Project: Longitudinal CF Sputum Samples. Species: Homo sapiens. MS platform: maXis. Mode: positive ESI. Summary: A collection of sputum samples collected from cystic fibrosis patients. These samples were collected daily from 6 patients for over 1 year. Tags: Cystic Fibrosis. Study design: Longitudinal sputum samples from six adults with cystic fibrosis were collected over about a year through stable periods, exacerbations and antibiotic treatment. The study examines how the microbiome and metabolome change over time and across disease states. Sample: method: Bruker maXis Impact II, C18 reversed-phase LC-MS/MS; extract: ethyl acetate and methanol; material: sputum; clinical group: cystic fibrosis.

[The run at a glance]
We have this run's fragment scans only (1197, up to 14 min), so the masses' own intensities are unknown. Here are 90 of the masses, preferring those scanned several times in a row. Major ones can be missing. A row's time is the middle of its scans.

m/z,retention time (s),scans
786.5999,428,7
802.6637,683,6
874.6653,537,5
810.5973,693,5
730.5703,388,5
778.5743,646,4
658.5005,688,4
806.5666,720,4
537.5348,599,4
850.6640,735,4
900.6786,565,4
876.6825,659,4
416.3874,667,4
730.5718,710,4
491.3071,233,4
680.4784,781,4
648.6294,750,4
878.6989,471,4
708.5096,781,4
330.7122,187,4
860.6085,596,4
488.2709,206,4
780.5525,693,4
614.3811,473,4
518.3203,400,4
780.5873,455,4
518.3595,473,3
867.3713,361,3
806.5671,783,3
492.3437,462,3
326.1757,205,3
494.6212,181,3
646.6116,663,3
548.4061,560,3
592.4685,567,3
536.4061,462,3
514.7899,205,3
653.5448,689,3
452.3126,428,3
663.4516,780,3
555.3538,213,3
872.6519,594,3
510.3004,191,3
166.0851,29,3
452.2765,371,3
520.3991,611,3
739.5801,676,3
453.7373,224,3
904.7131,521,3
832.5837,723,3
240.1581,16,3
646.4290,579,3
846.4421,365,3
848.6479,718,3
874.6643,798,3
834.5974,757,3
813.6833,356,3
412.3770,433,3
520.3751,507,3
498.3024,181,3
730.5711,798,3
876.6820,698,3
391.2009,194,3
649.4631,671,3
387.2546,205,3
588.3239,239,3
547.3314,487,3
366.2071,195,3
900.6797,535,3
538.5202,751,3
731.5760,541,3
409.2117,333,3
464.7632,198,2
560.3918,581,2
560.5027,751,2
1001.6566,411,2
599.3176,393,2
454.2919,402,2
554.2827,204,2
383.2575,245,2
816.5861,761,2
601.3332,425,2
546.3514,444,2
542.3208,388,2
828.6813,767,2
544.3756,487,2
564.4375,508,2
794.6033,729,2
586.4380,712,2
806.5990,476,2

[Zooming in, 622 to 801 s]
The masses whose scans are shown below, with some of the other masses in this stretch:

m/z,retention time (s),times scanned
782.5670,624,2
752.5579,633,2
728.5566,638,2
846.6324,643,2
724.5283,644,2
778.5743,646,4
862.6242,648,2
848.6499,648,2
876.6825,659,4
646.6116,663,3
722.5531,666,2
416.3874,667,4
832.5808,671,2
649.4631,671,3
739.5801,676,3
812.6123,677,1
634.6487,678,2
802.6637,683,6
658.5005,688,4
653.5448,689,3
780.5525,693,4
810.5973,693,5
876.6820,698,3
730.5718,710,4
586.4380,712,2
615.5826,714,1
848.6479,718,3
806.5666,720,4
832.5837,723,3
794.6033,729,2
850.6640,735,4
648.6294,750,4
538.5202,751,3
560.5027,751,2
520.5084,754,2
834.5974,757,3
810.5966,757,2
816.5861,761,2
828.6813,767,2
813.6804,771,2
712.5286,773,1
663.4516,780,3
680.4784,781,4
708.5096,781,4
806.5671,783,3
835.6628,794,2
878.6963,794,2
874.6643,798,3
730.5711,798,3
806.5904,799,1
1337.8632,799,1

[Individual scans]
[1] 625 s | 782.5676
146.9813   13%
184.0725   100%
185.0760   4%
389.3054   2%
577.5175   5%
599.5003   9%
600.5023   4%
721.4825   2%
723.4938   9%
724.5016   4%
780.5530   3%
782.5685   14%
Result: [M+Na]+ of C42H82NO8P. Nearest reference: PC 34:1; the fit is partial.
Peak assignments:
782.5685 C42H82NNaO8P+ precursor
599.5003 C39H67O4+
146.9813 C2H5NaO4P+

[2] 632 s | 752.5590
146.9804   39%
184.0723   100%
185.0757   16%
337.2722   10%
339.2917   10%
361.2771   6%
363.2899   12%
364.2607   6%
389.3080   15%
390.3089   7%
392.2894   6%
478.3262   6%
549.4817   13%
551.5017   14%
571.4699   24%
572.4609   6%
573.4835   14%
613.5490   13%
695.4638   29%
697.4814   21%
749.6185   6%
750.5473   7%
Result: The ion is C43H79NO7P+.
Peak assignments:
613.5490 C41H73O3+
573.4835 C37H65O4+
572.4609 C36H62NO4+
549.4817 C35H65O4+
478.3262 C24H49NO6P+
364.2607 C25H34NO+
363.2899 C26H37N+•
337.2722 C21H37O3+

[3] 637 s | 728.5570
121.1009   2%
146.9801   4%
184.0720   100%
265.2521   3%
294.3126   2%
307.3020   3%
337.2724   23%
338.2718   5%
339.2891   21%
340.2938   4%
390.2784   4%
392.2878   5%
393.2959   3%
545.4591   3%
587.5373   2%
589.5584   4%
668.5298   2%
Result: The ion is C41H79NO7P+.
Peak assignments:
392.2878 C20H43NO4P+
339.2891 C24H37N+•
337.2724 C21H37O3+

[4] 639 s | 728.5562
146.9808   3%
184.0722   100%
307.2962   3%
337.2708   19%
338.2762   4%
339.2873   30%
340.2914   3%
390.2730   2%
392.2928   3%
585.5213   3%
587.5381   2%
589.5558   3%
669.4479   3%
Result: The ion is C41H79NO7P+. Likely class: Glycerophospholipids.
Peak assignments:
339.2873 C21H39O3+
337.2708 C21H37O3+

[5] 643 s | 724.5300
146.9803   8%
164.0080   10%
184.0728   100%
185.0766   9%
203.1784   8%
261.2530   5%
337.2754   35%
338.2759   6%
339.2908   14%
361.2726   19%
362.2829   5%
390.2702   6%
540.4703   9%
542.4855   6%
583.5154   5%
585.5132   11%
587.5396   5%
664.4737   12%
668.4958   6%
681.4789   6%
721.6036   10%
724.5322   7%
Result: The ion is C41H75NO7P+.
Peak assignments:
681.4789 C39H70O7P+
668.4958 C38H71NO6P+
664.4737 C39H69O6P+•
583.5154 C36H72O3P+
362.2829 C26H36N+
361.2726 C23H37O3+
339.2908 C24H37N+•
337.2754 C24H35N+•
203.1784 C15H23+

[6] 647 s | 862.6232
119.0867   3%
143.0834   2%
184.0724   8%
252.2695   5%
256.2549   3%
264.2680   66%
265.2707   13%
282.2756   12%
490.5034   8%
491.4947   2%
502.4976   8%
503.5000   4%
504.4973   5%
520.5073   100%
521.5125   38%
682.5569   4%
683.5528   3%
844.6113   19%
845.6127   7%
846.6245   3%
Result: Lipid Hex2Cer 18:1;O2/16:0 (C46H87NO13, [M+H]+), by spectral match. Double-bond positions are not determined.
Peak assignments:
520.5073 C34H66NO2+
502.4976 C34H64NO+
282.2756 C18H36NO+
264.2680 C18H34N+

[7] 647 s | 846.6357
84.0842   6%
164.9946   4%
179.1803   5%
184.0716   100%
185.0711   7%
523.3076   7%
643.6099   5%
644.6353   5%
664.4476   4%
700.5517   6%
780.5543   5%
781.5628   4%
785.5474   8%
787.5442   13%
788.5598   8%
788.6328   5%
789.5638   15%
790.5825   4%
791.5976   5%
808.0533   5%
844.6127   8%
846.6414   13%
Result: [M+H]+ of PC O-42:7, C50H88NO7P (rule-based lipid annotation).
Peak assignments:
789.5638 C46H80NO7P+•

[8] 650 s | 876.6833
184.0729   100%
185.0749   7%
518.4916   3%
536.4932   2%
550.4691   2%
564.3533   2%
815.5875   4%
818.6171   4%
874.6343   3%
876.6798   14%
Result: ether phosphatidylcholine; PC O-44:6; C52H94NO7P; [M+H]+.

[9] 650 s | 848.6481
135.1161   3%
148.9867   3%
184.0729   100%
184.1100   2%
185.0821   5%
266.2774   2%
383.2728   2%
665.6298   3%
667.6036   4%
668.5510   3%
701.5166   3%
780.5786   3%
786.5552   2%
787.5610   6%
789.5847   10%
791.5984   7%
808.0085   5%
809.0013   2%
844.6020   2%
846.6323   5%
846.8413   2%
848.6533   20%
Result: [M+H]+ of PC O-42:6, C50H90NO7P (rule-based lipid annotation). Only the total of carbons and double bonds is known.

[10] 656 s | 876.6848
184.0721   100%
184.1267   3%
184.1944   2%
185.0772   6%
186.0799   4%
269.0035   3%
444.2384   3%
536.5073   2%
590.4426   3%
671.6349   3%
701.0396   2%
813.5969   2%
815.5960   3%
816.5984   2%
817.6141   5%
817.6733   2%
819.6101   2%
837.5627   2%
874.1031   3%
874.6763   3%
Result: Lipid: PC O-44:6 (C52H94NO7P, [M+H]+).

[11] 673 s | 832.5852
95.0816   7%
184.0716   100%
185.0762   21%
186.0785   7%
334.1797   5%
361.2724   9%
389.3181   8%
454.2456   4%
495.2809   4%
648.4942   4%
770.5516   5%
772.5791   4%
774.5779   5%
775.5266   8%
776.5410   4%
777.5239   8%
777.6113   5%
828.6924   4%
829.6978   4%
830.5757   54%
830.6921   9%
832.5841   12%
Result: Lipid: PC 40:7 (C48H82NO8P, [M+H]+). Sum composition; the individual chains are not resolved.
Peak assignments:
832.5841 C48H83NO8P+ precursor
495.2809 C27H44O6P+
454.2456 C27H37NO3P+
389.3181 C29H41+
361.2724 C23H37O3+
334.1797 C22H24NO2+

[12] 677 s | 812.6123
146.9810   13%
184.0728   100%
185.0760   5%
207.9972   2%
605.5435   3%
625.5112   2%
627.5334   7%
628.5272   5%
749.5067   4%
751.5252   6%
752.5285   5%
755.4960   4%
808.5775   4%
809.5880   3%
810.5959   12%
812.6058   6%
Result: Ion C46H87NO8P+, likely [M+H]+ of C46H86NO8P; structure open. Likely class: Glycerophospholipids.
Peak assignments:
812.6058 C46H87NO8P+ precursor
628.5272 C40H70NO4+

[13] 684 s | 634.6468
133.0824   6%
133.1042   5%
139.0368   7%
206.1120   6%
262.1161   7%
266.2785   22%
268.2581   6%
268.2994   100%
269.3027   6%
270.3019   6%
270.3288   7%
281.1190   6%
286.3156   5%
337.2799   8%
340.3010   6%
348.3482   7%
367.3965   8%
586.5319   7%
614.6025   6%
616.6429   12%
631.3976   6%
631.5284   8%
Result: The ion is C42H84NO2+.
Peak assignments:
268.2994 C18H38N+

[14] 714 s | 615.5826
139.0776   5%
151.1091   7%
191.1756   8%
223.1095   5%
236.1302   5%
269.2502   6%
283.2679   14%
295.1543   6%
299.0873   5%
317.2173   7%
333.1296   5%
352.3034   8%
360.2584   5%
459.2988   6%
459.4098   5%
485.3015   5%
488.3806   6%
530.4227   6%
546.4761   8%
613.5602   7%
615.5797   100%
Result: Ion formula probably C38H76N2NaO2+. This ion alone may not settle the call.

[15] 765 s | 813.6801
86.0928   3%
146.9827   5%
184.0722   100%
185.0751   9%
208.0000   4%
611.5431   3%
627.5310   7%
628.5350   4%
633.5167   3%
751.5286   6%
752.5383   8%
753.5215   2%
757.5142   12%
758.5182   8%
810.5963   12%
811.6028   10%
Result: Ion C47H94N2O6P+, likely [M+H]+ of C47H93N2O6P; structure open.
Peak assignments:
146.9827 C4H4O4P+

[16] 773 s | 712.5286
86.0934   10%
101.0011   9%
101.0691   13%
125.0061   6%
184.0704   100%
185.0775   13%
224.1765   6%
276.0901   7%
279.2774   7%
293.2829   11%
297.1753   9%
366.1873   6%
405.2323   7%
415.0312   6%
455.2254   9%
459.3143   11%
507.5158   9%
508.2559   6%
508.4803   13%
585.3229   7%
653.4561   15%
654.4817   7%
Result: Level 3: PC O-32:4 | C40H74NO7P | [M+H]+. Sum composition; the individual chains are not resolved.
Peak assignments:
654.4817 C37H69NO6P+
293.2829 C20H37O+

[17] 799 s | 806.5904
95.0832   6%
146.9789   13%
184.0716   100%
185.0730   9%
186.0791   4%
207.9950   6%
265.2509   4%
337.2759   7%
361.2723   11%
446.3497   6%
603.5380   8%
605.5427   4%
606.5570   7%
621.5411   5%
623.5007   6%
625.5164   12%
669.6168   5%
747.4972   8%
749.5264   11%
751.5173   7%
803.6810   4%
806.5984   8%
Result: Tentatively the lipid PC 35:1;O2 (C43H84NO10P, [M+H]+).
Peak assignments:
749.5264 C40H78O10P+
625.5164 C41H69O4+
621.5411 C39H73O5+
361.2723 C23H37O3+
146.9789 C3HNO6+•

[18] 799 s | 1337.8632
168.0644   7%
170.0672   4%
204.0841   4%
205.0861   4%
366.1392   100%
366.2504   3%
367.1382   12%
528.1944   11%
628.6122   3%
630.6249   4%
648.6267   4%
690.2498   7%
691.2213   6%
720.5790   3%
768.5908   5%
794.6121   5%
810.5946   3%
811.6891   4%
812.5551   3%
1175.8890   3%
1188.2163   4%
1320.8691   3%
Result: Ion C68H125N2O23+, likely [M+H]+ of C68H124N2O23; structure open.
Structure candidates for C68H124N2O23 [M+H]+, most likely first:
Gb4Cer d18:1/24:1, CCCCCCCCC=CCCCCCCCCCCCCCC(=O)NC(COC1OC(CO)C(OC2OC(CO)C(OC3OC(CO)C(O)C(OC4OC(CO)C(O)C(O)C4NC(C)=O)C3O)C(O)C2O)C(O)C1O)C(O)C=CCCCCCCCCCCCCC, p=0.15
GA1 d20:0/22:2, CCCCCC=CCC=CCCCCCCCCCCCC(=O)NC(COC1OC(CO)C(OC2OC(CO)C(OC3OC(CO)C(O)C(OC4OC(CO)C(O)C(O)C4O)C3NC(C)=O)C(O)C2O)C(O)C1O)C(O)CCCCCCCCCCCCCCCCC, p=0.10
GA1 d18:1/24:1, CCCCCCCCC=CCCCCCCCCCCCCCC(=O)NC(COC1OC(CO)C(OC2OC(CO)C(OC3OC(CO)C(O)C(OC4OC(CO)C(O)C(O)C4O)C3NC(C)=O)C(O)C2O)C(O)C1O)C(O)C=CCCCCCCCCCCCCC, p=0.09
iGb4Cer d18:1/24:1, CCCCCCCCC=CCCCCCCCCCCCCCC(=O)NC(COC1OC(CO)C(OC2OC(CO)C(O)C(OC3OC(CO)C(O)C(OC4OC(CO)C(O)C(O)C4NC(C)=O)C3O)C2O)C(O)C1O)C(O)C=CCCCCCCCCCCCCC, p=0.06
CCCCCCCCC=CCCCCCCCCCCCCCC(=O)NC(COC1OC(CO)C(OC2OC(CO)C(O)C(OC3OC(CO)C(OC4OC(CO)C(O)C(O)C4O)C(O)C3NC(C)=O)C2O)C(O)C1O)C(O)C=CCCCCCCCCCCCCC, p=0.05
something else, p=0.55
Peak assignments:
204.0841 C8H14NO5+
168.0644 C8H10NO3+

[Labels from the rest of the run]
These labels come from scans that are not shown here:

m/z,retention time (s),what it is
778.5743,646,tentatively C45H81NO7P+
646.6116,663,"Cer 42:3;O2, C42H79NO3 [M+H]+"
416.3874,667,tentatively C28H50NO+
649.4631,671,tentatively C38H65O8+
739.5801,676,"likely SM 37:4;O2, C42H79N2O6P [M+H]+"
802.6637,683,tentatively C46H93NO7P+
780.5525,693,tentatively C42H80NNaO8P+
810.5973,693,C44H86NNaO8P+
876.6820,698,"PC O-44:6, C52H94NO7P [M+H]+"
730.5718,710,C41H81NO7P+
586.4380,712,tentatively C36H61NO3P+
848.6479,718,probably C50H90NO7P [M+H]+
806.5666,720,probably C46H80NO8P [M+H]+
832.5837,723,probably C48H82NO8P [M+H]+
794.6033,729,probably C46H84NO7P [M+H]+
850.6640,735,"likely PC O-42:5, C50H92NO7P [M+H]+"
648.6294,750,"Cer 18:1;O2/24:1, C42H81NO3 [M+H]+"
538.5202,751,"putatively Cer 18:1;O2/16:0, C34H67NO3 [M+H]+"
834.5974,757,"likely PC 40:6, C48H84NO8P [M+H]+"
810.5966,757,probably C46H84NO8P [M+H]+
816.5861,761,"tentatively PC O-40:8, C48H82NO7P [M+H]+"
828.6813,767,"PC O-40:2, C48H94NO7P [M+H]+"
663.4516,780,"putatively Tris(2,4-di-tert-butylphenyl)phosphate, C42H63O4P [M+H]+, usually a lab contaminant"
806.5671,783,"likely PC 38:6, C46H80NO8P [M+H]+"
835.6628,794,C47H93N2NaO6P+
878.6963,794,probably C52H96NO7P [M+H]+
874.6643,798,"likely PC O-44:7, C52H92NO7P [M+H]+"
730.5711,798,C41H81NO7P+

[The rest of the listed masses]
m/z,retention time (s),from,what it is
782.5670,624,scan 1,"tentatively PC 34:1 or an isomer, C42H82NO8P [M+Na]+"
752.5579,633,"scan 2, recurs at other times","C43H79NO7P+ (perhaps background, or a peak's tail)"
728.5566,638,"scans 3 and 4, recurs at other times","C41H79NO7P+ (perhaps background, or a peak's tail)"
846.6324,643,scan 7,"PC O-42:7, C50H88NO7P [M+H]+"
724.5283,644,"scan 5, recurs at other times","C41H75NO7P+ (perhaps background, or a peak's tail)"
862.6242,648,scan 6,"putatively Hex2Cer 18:1;O2/16:0, C46H87NO13 [M+H]+"
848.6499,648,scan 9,"PC O-42:6, C50H90NO7P [M+H]+"
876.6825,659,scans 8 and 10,"PC O-44:6, C52H94NO7P [M+H]+"
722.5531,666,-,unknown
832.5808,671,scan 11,"PC 40:7, C48H82NO8P [M+H]+"
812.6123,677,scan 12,probably C46H86NO8P [M+H]+
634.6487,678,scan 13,C42H84NO2+
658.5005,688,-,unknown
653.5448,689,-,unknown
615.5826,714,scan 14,tentatively C38H76N2NaO2+
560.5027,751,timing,probably [M+Na]+ of the molecule that gives 538.5202 (putatively Cer 18:1;O2/16:0)
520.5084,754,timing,probably [M+H-H2O]+ of the molecule that gives 538.5202 (putatively Cer 18:1;O2/16:0)
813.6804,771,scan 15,probably C47H93N2O6P [M+H]+
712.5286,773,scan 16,"PC O-32:4, C40H74NO7P [M+H]+"
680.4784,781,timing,"probably [M+NH4]+ of the molecule that gives 663.4516 (putatively Tris(2,4-di-tert-butylphenyl)phosphate), usually a lab contaminant"
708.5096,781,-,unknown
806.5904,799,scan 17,"tentatively PC 35:1;O2, C43H84NO10P [M+H]+"
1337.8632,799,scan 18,probably C68H124N2O23 [M+H]+

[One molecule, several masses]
- At 751 s, 3 masses probably come from one molecule, putatively Cer 18:1;O2/16:0 (C34H67NO3): 538.5202 [M+H]+, 560.5027 [M+Na]+ and 520.5084 [M+H-H2O]+.
- At 780 s, 2 masses probably come from one molecule, putatively Tris(2,4-di-tert-butylphenyl)phosphate (C42H63O4P), usually a lab contaminant: 663.4516 [M+H]+ and 680.4784 [M+NH4]+.